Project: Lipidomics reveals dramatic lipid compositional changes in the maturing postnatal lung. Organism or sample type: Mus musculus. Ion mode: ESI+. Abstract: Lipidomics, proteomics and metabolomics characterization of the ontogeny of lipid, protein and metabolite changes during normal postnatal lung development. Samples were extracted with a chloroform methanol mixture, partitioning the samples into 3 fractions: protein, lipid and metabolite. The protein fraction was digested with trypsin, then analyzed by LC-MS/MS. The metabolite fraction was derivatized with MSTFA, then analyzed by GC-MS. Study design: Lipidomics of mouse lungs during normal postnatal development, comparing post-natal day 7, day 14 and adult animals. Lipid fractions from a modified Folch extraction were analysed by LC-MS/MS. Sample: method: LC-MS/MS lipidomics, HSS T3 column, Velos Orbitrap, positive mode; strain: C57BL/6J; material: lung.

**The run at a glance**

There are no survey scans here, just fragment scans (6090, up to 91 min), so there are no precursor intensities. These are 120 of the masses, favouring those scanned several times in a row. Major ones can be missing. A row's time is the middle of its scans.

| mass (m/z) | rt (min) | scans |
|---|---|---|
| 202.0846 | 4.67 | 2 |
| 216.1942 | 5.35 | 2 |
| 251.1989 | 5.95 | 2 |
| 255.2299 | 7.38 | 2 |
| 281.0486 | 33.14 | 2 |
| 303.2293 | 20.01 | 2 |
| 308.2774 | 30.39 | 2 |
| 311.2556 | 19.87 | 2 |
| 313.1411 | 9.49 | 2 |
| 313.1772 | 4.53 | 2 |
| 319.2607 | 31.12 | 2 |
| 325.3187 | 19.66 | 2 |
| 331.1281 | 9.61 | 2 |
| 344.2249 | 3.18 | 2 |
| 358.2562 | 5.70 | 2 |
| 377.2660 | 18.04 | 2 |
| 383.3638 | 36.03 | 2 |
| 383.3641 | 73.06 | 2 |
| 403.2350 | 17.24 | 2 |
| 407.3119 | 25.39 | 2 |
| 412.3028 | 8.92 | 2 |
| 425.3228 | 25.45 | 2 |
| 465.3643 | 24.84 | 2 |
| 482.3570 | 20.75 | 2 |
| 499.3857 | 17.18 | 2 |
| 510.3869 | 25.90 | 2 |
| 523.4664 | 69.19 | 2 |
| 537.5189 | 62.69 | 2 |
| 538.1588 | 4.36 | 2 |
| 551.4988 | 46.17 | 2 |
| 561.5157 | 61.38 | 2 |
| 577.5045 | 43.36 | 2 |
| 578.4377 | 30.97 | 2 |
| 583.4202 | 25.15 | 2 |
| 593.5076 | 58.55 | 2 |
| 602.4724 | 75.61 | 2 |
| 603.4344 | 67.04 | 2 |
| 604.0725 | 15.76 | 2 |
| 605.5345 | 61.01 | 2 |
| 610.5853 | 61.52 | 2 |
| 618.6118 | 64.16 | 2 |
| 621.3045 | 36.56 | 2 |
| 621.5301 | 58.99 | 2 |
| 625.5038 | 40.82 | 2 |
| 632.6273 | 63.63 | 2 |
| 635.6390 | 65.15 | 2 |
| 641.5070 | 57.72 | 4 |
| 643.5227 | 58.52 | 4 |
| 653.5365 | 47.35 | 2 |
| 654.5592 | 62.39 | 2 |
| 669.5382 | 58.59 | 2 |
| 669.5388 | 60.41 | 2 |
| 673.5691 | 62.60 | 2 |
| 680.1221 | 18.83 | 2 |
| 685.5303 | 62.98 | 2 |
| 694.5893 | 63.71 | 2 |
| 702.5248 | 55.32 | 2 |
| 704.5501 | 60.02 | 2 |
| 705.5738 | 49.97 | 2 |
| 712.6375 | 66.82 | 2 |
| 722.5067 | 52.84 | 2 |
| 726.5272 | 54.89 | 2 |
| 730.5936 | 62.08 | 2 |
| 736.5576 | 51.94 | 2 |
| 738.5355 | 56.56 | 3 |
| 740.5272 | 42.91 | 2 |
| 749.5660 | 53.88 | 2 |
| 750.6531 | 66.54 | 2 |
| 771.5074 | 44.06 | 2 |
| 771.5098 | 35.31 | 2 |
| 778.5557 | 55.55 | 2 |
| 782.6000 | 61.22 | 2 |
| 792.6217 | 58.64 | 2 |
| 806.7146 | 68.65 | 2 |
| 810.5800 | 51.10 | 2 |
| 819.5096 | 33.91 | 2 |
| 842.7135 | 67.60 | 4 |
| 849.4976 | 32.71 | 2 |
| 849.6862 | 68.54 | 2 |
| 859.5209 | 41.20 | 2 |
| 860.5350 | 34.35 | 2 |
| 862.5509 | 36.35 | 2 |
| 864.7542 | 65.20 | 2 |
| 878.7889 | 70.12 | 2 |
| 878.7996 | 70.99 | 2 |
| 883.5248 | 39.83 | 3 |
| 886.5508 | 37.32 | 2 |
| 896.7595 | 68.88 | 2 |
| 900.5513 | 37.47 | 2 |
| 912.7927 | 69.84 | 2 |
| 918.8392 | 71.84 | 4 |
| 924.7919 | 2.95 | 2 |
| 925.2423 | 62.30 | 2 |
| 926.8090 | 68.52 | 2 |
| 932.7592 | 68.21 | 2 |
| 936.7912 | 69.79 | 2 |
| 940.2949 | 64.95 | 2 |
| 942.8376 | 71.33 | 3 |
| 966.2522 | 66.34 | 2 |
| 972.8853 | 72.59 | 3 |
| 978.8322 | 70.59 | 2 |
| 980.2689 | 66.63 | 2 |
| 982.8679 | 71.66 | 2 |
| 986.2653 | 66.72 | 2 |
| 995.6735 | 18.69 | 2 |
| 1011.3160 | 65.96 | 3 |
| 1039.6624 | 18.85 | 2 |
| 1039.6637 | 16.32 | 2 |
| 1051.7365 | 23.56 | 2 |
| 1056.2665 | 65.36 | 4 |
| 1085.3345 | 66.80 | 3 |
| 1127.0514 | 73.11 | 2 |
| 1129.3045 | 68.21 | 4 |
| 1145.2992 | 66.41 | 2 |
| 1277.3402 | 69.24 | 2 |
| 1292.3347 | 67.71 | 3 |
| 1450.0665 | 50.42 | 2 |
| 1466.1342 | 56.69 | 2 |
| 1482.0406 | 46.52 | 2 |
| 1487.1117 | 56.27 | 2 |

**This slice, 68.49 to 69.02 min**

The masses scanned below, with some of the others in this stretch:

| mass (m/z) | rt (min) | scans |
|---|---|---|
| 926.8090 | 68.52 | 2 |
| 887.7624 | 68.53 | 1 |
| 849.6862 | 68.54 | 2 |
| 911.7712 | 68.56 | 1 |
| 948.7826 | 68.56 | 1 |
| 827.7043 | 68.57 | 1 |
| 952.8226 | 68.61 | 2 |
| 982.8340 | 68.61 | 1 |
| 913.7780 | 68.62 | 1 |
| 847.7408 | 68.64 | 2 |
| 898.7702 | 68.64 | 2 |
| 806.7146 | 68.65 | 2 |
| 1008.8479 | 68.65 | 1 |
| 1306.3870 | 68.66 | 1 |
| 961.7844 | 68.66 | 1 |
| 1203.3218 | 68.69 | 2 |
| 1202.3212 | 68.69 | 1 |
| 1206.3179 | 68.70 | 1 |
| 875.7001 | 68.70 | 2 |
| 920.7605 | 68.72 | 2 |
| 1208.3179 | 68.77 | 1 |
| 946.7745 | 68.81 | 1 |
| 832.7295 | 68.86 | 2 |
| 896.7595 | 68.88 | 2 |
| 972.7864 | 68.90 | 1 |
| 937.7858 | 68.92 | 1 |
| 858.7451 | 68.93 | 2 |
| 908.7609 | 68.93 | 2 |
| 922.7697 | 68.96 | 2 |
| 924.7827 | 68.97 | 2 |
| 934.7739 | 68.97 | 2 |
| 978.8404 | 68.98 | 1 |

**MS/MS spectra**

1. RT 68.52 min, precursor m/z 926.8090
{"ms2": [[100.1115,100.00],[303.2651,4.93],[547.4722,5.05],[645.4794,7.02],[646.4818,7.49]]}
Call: Ion formula probably C59H108NO6+. A better scan would help confirm this.

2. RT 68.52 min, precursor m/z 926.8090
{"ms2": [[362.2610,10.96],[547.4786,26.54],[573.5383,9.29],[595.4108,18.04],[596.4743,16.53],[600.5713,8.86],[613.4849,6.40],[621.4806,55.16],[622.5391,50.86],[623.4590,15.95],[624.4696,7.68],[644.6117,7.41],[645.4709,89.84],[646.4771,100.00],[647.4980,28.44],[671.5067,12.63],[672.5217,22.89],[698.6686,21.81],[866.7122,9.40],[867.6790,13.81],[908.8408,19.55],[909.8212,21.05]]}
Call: Ion formula probably C59H108NO6+.

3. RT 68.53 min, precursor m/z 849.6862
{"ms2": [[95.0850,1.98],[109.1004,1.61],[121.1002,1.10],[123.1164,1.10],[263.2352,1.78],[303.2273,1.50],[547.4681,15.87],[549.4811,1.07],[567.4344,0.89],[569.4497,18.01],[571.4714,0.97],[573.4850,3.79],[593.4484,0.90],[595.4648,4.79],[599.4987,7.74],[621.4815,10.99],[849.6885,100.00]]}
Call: Fragments: 621.4815 C39H66NaO4+, 569.4497 C35H62NaO4+. Ion formula probably C53H94NaO6+.

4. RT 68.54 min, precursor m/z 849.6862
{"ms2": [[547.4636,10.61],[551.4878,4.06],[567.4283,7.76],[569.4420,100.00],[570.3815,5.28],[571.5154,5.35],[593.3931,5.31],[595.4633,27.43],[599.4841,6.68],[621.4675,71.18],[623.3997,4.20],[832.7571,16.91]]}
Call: Composition C53H94NaO6+; not identified further. A better scan would help confirm this.

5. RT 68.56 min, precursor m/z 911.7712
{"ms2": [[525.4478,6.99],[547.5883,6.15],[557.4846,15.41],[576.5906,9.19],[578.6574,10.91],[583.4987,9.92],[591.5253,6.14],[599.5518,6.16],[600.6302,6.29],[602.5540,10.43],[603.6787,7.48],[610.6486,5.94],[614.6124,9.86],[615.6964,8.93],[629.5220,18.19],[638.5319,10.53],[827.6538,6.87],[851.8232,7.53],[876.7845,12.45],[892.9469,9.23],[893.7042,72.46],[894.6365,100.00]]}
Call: Ion formula probably C57H103N2O6+. Another ion of the same compound would help confirm this. Some main peaks are unassigned, so the spectrum may be mixed.

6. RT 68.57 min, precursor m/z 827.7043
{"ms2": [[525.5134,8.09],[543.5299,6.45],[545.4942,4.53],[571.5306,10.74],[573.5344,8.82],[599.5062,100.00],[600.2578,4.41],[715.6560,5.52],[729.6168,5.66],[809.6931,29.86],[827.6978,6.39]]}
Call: Assigned ions: 809.6931 C53H93O5+, 715.6560 C47H87O4+, 543.5299 C34H71O4+. Ion formula probably C53H95O6+.

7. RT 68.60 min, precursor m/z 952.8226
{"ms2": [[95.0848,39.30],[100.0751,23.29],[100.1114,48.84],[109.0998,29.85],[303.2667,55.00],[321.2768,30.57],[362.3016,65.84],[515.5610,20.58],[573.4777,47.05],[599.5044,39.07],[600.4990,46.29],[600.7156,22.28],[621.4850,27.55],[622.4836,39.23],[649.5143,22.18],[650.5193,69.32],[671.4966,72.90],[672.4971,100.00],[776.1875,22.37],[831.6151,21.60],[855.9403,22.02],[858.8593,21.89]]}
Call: Fragments: 362.3016 C23H40NO2+, 321.2768 C21H37O2+, 303.2667 C21H35O+, 109.0998 C8H13+, 95.0848 C7H11+. Ion formula probably C61H110NO6+.

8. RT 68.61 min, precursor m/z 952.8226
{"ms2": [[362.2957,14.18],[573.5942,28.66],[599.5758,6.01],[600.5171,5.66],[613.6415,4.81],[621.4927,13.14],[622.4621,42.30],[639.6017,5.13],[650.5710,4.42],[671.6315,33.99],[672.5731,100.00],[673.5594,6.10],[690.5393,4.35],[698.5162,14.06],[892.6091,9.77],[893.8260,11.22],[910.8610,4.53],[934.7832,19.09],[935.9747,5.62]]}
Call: Assigned product ions: 893.8260 C60H109O4+, 573.5942 C40H77O+. Ion formula probably C61H110NO6+.

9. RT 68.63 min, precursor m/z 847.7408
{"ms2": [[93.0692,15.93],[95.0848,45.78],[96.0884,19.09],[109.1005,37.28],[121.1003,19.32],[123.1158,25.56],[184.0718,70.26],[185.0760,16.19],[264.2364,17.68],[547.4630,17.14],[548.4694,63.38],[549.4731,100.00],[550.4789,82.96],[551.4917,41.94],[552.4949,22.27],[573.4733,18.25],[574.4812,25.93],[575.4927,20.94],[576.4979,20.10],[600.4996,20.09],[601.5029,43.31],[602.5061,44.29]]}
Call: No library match. No confident formula. Fragments with one fitting formula: 123.1158 C9H15+, 121.1003 C9H13+, 109.1005 C8H13+, 95.0848 C7H11+, 93.0692 C7H9+.

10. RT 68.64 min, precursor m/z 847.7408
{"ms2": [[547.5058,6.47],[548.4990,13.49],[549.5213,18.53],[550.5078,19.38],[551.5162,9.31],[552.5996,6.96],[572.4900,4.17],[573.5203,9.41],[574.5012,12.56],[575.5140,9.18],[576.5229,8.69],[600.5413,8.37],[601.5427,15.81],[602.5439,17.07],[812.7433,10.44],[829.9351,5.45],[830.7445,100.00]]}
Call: Ion formula probably C52H99N2O6+. Another ion of the same compound would help confirm this.

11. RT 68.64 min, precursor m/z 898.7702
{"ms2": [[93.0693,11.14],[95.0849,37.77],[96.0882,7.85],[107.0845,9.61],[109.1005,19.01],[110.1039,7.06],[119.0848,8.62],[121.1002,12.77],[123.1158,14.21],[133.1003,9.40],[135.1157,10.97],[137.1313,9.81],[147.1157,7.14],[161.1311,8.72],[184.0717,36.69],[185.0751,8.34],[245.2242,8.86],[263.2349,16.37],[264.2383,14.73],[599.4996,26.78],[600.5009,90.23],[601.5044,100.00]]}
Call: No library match. No confident formula. Fragments with one fitting formula: 123.1158 C9H15+, 121.1002 C9H13+, 109.1005 C8H13+, 95.0849 C7H11+, 93.0693 C7H9+.

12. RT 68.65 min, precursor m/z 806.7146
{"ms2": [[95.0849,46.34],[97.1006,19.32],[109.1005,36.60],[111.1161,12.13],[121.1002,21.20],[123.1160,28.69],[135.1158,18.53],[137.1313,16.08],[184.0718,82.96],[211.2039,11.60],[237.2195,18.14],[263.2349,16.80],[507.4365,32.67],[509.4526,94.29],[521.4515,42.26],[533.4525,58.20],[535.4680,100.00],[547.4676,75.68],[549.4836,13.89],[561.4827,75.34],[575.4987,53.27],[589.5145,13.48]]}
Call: Fragments: 547.4676 C35H63O4+, 535.4680 C34H63O4+, 509.4526 C32H61O4+. triacylglycerol; TG 47:2; C50H92O6; [M+NH4]+.

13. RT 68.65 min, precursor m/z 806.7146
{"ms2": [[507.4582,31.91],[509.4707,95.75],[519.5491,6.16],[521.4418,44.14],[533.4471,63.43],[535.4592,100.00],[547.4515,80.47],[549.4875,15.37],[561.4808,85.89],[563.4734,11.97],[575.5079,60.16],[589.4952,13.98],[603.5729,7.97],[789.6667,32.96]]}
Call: Composition C50H96NO6+; not identified further. Some main peaks are unassigned, so the spectrum may be mixed.

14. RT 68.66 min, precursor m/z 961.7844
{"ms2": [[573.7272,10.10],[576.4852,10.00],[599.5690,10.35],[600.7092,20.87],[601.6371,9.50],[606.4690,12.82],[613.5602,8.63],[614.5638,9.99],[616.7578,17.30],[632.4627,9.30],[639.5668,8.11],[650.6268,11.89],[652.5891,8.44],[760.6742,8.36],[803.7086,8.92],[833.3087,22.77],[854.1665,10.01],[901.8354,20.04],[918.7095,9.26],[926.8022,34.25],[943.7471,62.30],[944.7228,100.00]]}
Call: Ion formula probably C61H105N2O6+. Another ion of the same compound would help confirm this. Some main peaks are unassigned, so the spectrum may be mixed.

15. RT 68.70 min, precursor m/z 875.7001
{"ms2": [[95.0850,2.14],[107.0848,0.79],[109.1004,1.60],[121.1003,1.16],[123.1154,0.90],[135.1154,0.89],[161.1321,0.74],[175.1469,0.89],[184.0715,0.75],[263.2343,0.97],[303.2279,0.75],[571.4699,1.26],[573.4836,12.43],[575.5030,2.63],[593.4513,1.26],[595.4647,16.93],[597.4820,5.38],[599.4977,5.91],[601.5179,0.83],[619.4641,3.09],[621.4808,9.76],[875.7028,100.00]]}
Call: Peaks explained: 621.4808 C39H66NaO4+, 619.4641 C39H64NaO4+, 595.4647 C37H64NaO4+, 571.4699 C37H63O4+, 109.1004 C8H13+, 95.0850 C7H11+. Ion formula probably C55H96NaO6+.

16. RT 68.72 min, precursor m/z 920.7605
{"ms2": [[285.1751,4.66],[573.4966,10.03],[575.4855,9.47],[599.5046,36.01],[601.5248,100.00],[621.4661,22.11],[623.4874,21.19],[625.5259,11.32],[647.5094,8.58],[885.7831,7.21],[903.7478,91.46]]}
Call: Composition C59H102NO6+; not identified further. A better scan would help confirm this.

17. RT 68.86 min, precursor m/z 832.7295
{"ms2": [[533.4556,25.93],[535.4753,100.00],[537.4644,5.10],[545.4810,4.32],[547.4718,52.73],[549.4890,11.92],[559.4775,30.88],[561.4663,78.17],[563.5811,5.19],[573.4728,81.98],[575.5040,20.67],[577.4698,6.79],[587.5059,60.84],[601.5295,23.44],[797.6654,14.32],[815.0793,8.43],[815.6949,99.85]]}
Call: Composition C52H98NO6+; not identified further. A better scan would help confirm this.

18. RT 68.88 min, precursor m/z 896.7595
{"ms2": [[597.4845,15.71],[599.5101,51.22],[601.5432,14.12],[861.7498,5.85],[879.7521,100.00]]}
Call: Ion formula probably C57H102NO6+.

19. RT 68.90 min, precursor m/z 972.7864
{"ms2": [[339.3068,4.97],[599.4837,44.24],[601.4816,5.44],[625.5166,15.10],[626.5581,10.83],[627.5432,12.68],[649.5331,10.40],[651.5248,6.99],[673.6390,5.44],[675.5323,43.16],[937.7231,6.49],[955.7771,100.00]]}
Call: Ion formula probably C63H104NO6+. What was isolated is the M+2 isotope of that ion.

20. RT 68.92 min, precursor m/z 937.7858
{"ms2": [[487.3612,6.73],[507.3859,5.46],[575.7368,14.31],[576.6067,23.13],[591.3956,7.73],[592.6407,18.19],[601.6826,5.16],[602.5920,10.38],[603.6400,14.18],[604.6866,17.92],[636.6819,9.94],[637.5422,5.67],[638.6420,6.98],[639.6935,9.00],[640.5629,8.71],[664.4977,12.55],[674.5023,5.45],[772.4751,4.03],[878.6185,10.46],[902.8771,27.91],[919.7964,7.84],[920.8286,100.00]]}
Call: Ion formula probably C59H105N2O6+. Another ion of the same compound would help confirm this. Some main peaks are unassigned, so the spectrum may be mixed.

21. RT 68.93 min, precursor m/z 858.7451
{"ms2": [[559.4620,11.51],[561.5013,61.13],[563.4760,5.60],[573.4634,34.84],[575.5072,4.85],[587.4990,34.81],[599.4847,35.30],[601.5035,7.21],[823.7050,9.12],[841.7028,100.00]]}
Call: Composition C54H100NO6+; not identified further. A better scan would help confirm this.

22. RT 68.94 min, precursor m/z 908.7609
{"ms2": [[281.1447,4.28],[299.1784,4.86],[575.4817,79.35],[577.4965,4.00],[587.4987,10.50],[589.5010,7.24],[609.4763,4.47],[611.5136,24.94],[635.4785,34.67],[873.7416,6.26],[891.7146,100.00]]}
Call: Fragment formulas: 587.4987 C38H67O4+, 299.1784 C23H23+. Ion formula probably C58H102NO6+. Some main peaks are unassigned, so the spectrum may be mixed.

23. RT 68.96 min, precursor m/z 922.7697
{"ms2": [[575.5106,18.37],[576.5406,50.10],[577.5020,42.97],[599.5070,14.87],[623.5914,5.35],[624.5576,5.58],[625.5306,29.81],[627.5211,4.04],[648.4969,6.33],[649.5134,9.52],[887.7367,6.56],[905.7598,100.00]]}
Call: Composition C59H102NO6+; not identified further. What was isolated is the M+2 isotope of that ion.

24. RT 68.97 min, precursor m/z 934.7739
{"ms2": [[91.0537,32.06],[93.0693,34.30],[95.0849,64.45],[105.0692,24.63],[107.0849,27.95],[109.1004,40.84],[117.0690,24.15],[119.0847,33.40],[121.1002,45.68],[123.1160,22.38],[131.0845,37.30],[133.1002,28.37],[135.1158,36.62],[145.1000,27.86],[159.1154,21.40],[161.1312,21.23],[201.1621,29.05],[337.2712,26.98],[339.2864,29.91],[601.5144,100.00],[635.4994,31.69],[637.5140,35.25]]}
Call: Peaks explained: 601.5144 C39H69O4+, 121.1002 C9H13+, 109.1004 C8H13+, 95.0849 C7H11+. triacylglycerol; TG 57:8; C60H100O6; [M+NH4]+.

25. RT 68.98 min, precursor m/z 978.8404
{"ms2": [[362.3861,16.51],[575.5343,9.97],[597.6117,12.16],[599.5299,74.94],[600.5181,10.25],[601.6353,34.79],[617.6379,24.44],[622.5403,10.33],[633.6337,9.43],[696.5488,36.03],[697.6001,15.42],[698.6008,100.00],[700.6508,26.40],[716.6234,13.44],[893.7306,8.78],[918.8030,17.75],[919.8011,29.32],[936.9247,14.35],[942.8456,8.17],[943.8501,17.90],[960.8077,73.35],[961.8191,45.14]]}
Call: Fragments: 961.8191 C63H109O6+, 698.6008 C45H80NO4+, 696.5488 C44H74NO5+. Composition C63H112NO6+; not identified further. Class: Glycerolipids.

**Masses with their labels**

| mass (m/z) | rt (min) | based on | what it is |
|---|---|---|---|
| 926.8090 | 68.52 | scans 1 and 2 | tentatively C59H108NO6+ |
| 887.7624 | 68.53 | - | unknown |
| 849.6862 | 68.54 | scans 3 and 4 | tentatively C53H94NaO6+ |
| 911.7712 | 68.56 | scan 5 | tentatively C57H103N2O6+ (the spectrum may be mixed) |
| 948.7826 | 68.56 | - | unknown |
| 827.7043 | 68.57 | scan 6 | tentatively C53H95O6+ |
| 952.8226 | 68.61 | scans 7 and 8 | tentatively C61H110NO6+ |
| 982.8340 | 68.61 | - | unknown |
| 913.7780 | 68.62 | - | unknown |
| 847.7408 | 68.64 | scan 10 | tentatively C52H99N2O6+ |
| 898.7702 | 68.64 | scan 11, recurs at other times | unknown (perhaps background, or a peak's tail) |
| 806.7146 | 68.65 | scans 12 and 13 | TG 47:2, C50H92O6 [M+NH4]+ |
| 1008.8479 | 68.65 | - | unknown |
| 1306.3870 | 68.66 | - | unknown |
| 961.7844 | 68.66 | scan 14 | tentatively C61H105N2O6+ (the spectrum may be mixed) |
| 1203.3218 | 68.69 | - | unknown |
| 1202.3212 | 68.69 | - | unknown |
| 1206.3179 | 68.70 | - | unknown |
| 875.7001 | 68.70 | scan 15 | tentatively C55H96NaO6+ |
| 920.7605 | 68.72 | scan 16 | probably C59H102NO6+ |
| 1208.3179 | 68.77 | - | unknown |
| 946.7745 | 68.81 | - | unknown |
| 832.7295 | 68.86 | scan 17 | probably C52H98NO6+ |
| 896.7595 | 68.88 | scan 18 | tentatively C57H102NO6+ |
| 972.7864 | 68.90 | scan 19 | perhaps an isotope peak of C63H104NO6+ |
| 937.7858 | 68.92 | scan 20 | tentatively C59H105N2O6+ (the spectrum may be mixed) |
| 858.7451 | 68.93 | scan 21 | probably C54H100NO6+ |
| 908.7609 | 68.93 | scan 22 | tentatively C58H102NO6+ (the spectrum may be mixed) |
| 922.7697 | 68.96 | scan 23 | perhaps an isotope peak of C59H102NO6+ |
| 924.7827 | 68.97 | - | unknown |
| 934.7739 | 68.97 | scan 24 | TG 57:8, C60H100O6 [M+NH4]+ |
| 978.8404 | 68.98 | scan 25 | C63H112NO6+ |